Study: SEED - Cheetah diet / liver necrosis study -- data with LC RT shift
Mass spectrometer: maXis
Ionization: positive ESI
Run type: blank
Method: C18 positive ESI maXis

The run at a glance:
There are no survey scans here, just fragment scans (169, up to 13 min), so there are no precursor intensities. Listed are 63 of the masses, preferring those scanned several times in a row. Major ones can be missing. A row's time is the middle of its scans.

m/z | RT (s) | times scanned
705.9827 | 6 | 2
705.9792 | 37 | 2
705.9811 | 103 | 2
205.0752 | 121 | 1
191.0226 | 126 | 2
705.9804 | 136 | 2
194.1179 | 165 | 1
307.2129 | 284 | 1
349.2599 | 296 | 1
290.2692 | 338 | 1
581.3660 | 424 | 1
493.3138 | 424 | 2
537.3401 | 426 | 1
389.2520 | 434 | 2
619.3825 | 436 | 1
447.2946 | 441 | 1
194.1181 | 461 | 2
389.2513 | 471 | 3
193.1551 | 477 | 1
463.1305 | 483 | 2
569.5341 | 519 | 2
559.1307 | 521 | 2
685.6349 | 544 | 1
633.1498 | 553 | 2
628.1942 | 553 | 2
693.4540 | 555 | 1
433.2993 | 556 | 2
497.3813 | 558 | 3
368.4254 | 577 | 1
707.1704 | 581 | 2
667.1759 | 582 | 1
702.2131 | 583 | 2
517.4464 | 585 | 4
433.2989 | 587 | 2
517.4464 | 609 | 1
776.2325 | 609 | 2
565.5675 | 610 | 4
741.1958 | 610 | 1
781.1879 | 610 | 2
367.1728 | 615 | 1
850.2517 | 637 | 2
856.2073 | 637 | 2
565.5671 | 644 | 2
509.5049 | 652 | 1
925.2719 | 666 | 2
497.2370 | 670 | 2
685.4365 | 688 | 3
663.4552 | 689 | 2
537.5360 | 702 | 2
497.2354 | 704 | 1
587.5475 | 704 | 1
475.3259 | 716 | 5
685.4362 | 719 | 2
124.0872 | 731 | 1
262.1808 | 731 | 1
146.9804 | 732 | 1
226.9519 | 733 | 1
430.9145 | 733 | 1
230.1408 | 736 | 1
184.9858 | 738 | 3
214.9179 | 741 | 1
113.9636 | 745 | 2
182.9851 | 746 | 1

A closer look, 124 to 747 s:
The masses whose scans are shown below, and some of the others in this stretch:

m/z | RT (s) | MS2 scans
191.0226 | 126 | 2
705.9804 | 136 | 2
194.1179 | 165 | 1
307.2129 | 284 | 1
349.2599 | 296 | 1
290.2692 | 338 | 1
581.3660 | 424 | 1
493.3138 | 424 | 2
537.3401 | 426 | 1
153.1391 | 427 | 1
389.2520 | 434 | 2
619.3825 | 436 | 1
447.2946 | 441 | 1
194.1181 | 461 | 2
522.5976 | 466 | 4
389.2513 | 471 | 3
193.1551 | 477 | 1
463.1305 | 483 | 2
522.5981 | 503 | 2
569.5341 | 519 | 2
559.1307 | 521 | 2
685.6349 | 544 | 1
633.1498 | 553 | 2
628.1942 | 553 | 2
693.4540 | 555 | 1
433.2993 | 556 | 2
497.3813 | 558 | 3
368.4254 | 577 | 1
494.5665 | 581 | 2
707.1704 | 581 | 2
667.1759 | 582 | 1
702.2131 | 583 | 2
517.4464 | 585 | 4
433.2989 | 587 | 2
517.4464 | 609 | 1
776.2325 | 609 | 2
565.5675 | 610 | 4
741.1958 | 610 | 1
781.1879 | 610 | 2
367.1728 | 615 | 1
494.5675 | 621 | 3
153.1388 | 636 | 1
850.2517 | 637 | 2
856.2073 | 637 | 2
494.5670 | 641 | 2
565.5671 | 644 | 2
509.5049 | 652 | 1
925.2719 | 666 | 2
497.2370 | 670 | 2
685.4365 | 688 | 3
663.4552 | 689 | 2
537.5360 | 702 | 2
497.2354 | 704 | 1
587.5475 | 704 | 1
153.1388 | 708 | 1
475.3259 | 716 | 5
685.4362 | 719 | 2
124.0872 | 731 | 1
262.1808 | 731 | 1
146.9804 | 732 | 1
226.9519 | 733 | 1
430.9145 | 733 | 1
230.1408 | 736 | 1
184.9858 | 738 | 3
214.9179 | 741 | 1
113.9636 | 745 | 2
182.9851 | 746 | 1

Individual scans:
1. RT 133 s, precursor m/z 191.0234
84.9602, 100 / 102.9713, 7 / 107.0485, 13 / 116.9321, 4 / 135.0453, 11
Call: Likely inorganic or metal-containing ion. Confidence 0.80.

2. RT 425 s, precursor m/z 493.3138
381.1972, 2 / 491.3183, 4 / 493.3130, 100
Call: Tentative composition C26H46NaO7+. A better scan would help confirm this.

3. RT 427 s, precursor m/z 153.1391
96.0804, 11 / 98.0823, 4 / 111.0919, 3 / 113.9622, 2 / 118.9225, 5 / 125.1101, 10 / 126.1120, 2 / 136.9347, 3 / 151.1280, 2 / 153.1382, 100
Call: The ion is C9H17N2+.

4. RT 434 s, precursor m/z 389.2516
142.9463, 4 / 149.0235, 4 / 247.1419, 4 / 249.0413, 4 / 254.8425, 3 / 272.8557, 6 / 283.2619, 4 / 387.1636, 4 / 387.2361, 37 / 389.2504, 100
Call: Ranked ion formulas (unconfirmed): C20H37O7+, score 0.09.

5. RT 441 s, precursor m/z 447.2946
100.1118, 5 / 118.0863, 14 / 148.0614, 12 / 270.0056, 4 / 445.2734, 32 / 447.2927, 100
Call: Low-mass fragments fit 118.0863 C5H12NO2+, 100.1118 C6H14N+.

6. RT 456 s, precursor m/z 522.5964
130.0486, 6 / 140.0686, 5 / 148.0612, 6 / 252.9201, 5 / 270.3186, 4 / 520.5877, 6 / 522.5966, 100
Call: Tentative composition C36H76N+.

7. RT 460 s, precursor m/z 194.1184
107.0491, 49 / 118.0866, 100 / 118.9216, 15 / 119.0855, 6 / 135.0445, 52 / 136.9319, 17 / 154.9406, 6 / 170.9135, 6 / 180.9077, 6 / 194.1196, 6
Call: The ion is C11H16NO2+. Confidence 0.98.
Annotated peaks: 107.0491 = C7H7O+; 118.0866 = C5H12NO2+; 119.0855 = C9H11+; 135.0445 = C8H7O2+; 194.1196 = C11H16NO2+ (precursor)

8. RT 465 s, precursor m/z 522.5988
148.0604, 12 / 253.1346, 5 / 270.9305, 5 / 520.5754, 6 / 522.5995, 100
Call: Tentative composition C36H76N+.

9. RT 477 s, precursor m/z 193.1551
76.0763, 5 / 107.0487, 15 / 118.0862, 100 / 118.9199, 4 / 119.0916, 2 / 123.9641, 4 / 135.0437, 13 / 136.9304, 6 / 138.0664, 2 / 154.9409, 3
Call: Low-mass fragments fit 118.0862 C5H12NO2+, 76.0763 C3H10NO+. Ranked ion formulas (unconfirmed): C8H21N2O3+, score 0.20.

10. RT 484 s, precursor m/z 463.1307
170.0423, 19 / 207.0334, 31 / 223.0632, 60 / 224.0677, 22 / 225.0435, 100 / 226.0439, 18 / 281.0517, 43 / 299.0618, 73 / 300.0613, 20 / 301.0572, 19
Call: No annotation.

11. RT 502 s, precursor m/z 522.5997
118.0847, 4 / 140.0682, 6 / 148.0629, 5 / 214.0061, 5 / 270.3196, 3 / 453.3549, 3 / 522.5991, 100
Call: Tentative composition C36H76N+. A better scan would help confirm this.

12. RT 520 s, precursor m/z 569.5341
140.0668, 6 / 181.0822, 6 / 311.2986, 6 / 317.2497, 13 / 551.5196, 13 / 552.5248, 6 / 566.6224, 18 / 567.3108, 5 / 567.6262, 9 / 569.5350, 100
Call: Likely inorganic or metal-containing ion. A better scan would help confirm this. Confidence 0.77.

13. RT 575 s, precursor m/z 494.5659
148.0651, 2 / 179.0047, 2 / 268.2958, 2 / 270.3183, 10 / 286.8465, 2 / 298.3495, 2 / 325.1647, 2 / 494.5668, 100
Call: Tentative composition C34H72N+.

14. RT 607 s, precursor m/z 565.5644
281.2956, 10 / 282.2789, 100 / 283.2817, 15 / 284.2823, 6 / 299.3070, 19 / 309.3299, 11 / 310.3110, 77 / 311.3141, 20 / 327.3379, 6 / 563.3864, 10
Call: Likely N-[2-(hexadecanoylamino)ethyl]octadecanamide, CCCCCCCCCCCCCCCCCC(=O)NCCNC(=O)CCCCCCCCCCCCCCC or a close isomer (C36H72N2O2, [M+H]+). Confidence 0.73. Likely class: Fatty Acyls.
Annotated peaks: 281.2956 = C18H37N2+; 282.2789 = C18H36NO+; 299.3070 = C18H39N2O+; 310.3110 = C20H40NO+; 327.3379 = C20H43N2O+

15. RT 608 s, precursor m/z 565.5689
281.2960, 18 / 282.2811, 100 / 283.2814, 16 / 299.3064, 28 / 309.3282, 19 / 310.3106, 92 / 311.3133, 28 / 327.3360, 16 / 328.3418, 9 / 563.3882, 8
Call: Tentative composition C36H73N2O2+. This spectrum alone may not be enough to confirm it.

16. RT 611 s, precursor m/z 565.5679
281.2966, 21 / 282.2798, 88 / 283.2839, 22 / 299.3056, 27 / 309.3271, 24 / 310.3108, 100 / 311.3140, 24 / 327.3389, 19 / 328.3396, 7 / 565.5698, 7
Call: Tentative composition C36H73N2O2+. This spectrum alone may not be enough to confirm it. Confidence 0.81.
Candidates for C36H72N2O2 [M+H]+, with the chance of each: N-[2-(hexadecanoylamino)ethyl]octadecanamide, CCCCCCCCCCCCCCCCCC(=O)NCCNC(=O)CCCCCCCCCCCCCCC: 11%; CCCCCCCCCCCCCCCC(=O)NCCN(CC)C(=O)CCCCCCCCCCCCCCC (in silico): 5%; none of these: 84%
Annotated peaks: 282.2798 = C18H36NO+; 299.3056 = C18H39N2O+; 309.3271 = C20H41N2+; 310.3108 = C20H40NO+; 565.5698 = C36H73N2O2+ (precursor)

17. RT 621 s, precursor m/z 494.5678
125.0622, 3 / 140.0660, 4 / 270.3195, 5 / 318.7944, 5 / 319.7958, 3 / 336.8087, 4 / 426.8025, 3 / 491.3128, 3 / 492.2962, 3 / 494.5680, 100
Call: Likely inorganic or metal-containing ion. A better scan would help confirm this. Confidence 0.68.

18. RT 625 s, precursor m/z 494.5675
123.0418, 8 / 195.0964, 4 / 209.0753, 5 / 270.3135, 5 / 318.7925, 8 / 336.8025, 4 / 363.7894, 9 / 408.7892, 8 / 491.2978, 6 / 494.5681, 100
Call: Likely inorganic or metal-containing ion. A better scan would help confirm this. Confidence 0.77.

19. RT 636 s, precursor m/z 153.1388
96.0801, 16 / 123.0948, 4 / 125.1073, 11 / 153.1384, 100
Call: The ion is C9H17N2+. Confidence 1.00. Likely class: Azepanes.
Annotated peaks: 96.0801 = C6H10N+; 125.1073 = C7H13N2+; 153.1384 = C9H17N2+ (precursor)

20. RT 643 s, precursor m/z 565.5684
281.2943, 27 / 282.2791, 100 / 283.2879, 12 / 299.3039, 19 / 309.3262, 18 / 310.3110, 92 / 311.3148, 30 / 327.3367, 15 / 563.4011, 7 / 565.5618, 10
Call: Likely N-[2-(hexadecanoylamino)ethyl]octadecanamide, CCCCCCCCCCCCCCCCCC(=O)NCCNC(=O)CCCCCCCCCCCCCCC or a close isomer (C36H72N2O2, [M+H]+). Confidence 0.73. Likely class: Fatty Acyls.
Annotated peaks: 281.2943 = C18H37N2+; 282.2791 = C18H36NO+; 309.3262 = C20H41N2+; 310.3110 = C20H40NO+; 327.3367 = C20H43N2O+; 565.5618 = C36H73N2O2+ (precursor)

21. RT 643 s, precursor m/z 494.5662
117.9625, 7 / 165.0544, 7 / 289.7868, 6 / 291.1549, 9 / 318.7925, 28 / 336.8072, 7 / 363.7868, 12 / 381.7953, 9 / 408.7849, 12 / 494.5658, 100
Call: Tentative composition C34H72N+. This spectrum alone may not be enough to confirm it.

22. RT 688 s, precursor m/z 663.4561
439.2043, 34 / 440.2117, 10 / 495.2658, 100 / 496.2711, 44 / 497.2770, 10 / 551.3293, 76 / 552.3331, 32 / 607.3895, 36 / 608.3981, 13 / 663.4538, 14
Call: Tris(2,4-di-tert-butylphenyl)phosphate, C42H63O4P, [M+H]+, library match (level 2). SMILES CC(C)(C)c1ccc(OP(=O)(Oc2ccc(C(C)(C)C)cc2C(C)(C)C)Oc2ccc(C(C)(C)C)cc2C(C)(C)C)c(C(C)(C)C)c1 No standard was run, so an isomer is possible. (Organic phosphoric acids and derivatives).
Annotated peaks: 439.2043 = C26H32O4P+; 495.2658 = C30H40O4P+; 551.3293 = C34H48O4P+; 607.3895 = C38H56O4P+; 608.3981 = C38H57O4P+•; 663.4538 = C42H64O4P+ (precursor)

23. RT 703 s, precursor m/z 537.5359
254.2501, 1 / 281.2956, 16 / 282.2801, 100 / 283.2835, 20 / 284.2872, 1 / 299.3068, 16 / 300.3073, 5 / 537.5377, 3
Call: Tentatively N-[2-(hexadecanoylamino)ethyl]hexadecanamide, CCCCCCCCCCCCCCCC(=O)NCCNC(=O)CCCCCCCCCCCCCCC or a related isomer (C34H68N2O2, [M+H]+). Confidence 0.68. Likely class: Fatty Acyls.
Annotated peaks: 281.2956 = C18H37N2+; 282.2801 = C18H36NO+; 299.3068 = C18H39N2O+; 537.5377 = C34H69N2O2+ (precursor)

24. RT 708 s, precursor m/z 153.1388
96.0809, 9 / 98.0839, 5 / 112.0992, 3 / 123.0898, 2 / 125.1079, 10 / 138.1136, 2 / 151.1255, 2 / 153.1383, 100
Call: The ion is C9H17N2+. Confidence 1.00. Likely class: Azepanes.
Annotated peaks: 96.0809 = C6H10N+; 125.1079 = C7H13N2+; 153.1383 = C9H17N2+ (precursor)

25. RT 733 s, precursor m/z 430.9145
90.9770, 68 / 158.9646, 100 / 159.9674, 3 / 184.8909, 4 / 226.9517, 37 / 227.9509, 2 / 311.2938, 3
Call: Likely salt cluster ion. Confidence 0.84.

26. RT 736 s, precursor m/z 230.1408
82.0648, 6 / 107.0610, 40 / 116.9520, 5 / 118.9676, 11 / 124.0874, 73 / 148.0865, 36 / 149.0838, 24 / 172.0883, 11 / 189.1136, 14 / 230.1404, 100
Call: Tentative composition C12H16N5+. A better scan would help confirm this. Confidence 0.87.
Annotated peaks: 82.0648 = C5H8N+; 107.0610 = C6H7N2+; 124.0874 = C6H10N3+; 148.0865 = C8H10N3+; 189.1136 = C10H13N4+; 230.1404 = C12H16N5+ (precursor)

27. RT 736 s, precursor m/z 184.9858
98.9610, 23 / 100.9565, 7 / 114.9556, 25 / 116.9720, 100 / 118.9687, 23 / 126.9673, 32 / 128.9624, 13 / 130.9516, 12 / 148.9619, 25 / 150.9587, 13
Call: Likely inorganic or metal-containing ion. Confidence 0.80.

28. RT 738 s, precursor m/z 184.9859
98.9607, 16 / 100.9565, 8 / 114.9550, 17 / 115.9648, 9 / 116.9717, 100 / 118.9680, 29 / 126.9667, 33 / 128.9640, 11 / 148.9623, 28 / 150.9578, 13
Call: Likely inorganic or metal-containing ion. Confidence 0.80.

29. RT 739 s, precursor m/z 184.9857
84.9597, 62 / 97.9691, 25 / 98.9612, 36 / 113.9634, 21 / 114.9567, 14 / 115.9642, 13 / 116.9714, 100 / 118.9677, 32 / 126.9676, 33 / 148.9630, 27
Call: Likely inorganic or metal-containing ion. Confidence 0.80.

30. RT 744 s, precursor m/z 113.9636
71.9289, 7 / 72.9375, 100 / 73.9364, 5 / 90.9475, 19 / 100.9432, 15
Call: Likely inorganic or metal-containing ion. Confidence 0.80.

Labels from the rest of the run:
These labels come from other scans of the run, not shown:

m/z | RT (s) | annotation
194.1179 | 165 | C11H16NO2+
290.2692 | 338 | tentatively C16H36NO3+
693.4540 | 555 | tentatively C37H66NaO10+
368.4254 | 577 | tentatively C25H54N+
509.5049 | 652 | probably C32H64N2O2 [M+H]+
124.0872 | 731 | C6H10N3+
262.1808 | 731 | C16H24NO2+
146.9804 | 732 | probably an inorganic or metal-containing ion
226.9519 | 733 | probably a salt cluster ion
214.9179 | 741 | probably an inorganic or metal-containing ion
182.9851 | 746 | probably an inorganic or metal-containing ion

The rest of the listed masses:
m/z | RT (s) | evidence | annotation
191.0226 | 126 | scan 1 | probably an inorganic or metal-containing ion
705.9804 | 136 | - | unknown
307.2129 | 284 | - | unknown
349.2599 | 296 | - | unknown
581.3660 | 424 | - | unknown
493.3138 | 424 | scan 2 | tentatively C26H46NaO7+
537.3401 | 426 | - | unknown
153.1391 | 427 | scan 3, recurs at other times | probably C9H17N2+ (perhaps background, or a peak's tail)
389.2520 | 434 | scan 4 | unknown
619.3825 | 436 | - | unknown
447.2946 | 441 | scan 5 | unknown
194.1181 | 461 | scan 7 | C11H16NO2+
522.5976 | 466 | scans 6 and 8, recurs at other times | tentatively C36H76N+ (perhaps background, or a peak's tail)
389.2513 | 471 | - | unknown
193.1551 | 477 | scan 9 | unknown
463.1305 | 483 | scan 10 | unknown
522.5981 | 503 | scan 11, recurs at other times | tentatively C36H76N+ (perhaps background, or a peak's tail)
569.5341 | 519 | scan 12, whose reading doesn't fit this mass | unknown
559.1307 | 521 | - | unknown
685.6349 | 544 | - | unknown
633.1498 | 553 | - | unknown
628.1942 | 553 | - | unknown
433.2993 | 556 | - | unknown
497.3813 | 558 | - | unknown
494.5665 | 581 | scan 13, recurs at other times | tentatively C34H72N+ (perhaps background, or a peak's tail)
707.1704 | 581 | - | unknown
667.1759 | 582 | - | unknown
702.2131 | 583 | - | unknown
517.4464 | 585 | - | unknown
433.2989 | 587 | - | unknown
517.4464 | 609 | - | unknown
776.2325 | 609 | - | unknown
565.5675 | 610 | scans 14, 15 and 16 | likely N-[2-(hexadecanoylamino)ethyl]octadecanamide or an isomer, C36H72N2O2 [M+H]+, usually a lab contaminant
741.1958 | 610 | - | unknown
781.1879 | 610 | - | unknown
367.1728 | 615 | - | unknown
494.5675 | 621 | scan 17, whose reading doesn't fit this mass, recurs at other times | unknown (perhaps background, or a peak's tail)
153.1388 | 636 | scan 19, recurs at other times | C9H17N2+ (perhaps background, or a peak's tail)
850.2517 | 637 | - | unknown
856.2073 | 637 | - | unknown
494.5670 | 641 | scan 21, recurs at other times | tentatively C34H72N+ (perhaps background, or a peak's tail)
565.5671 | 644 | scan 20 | likely N-[2-(hexadecanoylamino)ethyl]octadecanamide or an isomer, C36H72N2O2 [M+H]+, usually a lab contaminant
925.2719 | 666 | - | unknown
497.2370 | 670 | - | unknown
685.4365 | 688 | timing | probably [M+Na]+ of the molecule that gives 663.4552 (putatively Tris(2,4-di-tert-butylphenyl)phosphate), usually a lab contaminant
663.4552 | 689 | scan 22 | putatively Tris(2,4-di-tert-butylphenyl)phosphate, C42H63O4P [M+H]+, usually a lab contaminant
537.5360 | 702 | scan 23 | tentatively N-[2-(hexadecanoylamino)ethyl]hexadecanamide or an isomer, C34H68N2O2 [M+H]+, usually a lab contaminant
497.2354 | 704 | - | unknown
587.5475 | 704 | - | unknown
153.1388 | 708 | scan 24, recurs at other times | C9H17N2+ (perhaps background, or a peak's tail)
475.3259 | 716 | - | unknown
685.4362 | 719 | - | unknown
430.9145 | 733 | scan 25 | probably a salt cluster ion
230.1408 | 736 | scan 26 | tentatively C12H16N5+
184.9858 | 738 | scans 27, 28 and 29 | probably an inorganic or metal-containing ion
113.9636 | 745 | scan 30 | probably an inorganic or metal-containing ion

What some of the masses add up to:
- At 689 s, 2 masses probably come from one molecule, putatively Tris(2,4-di-tert-butylphenyl)phosphate (C42H63O4P), usually a lab contaminant: 663.4552 [M+H]+ and 685.4365 [M+Na]+.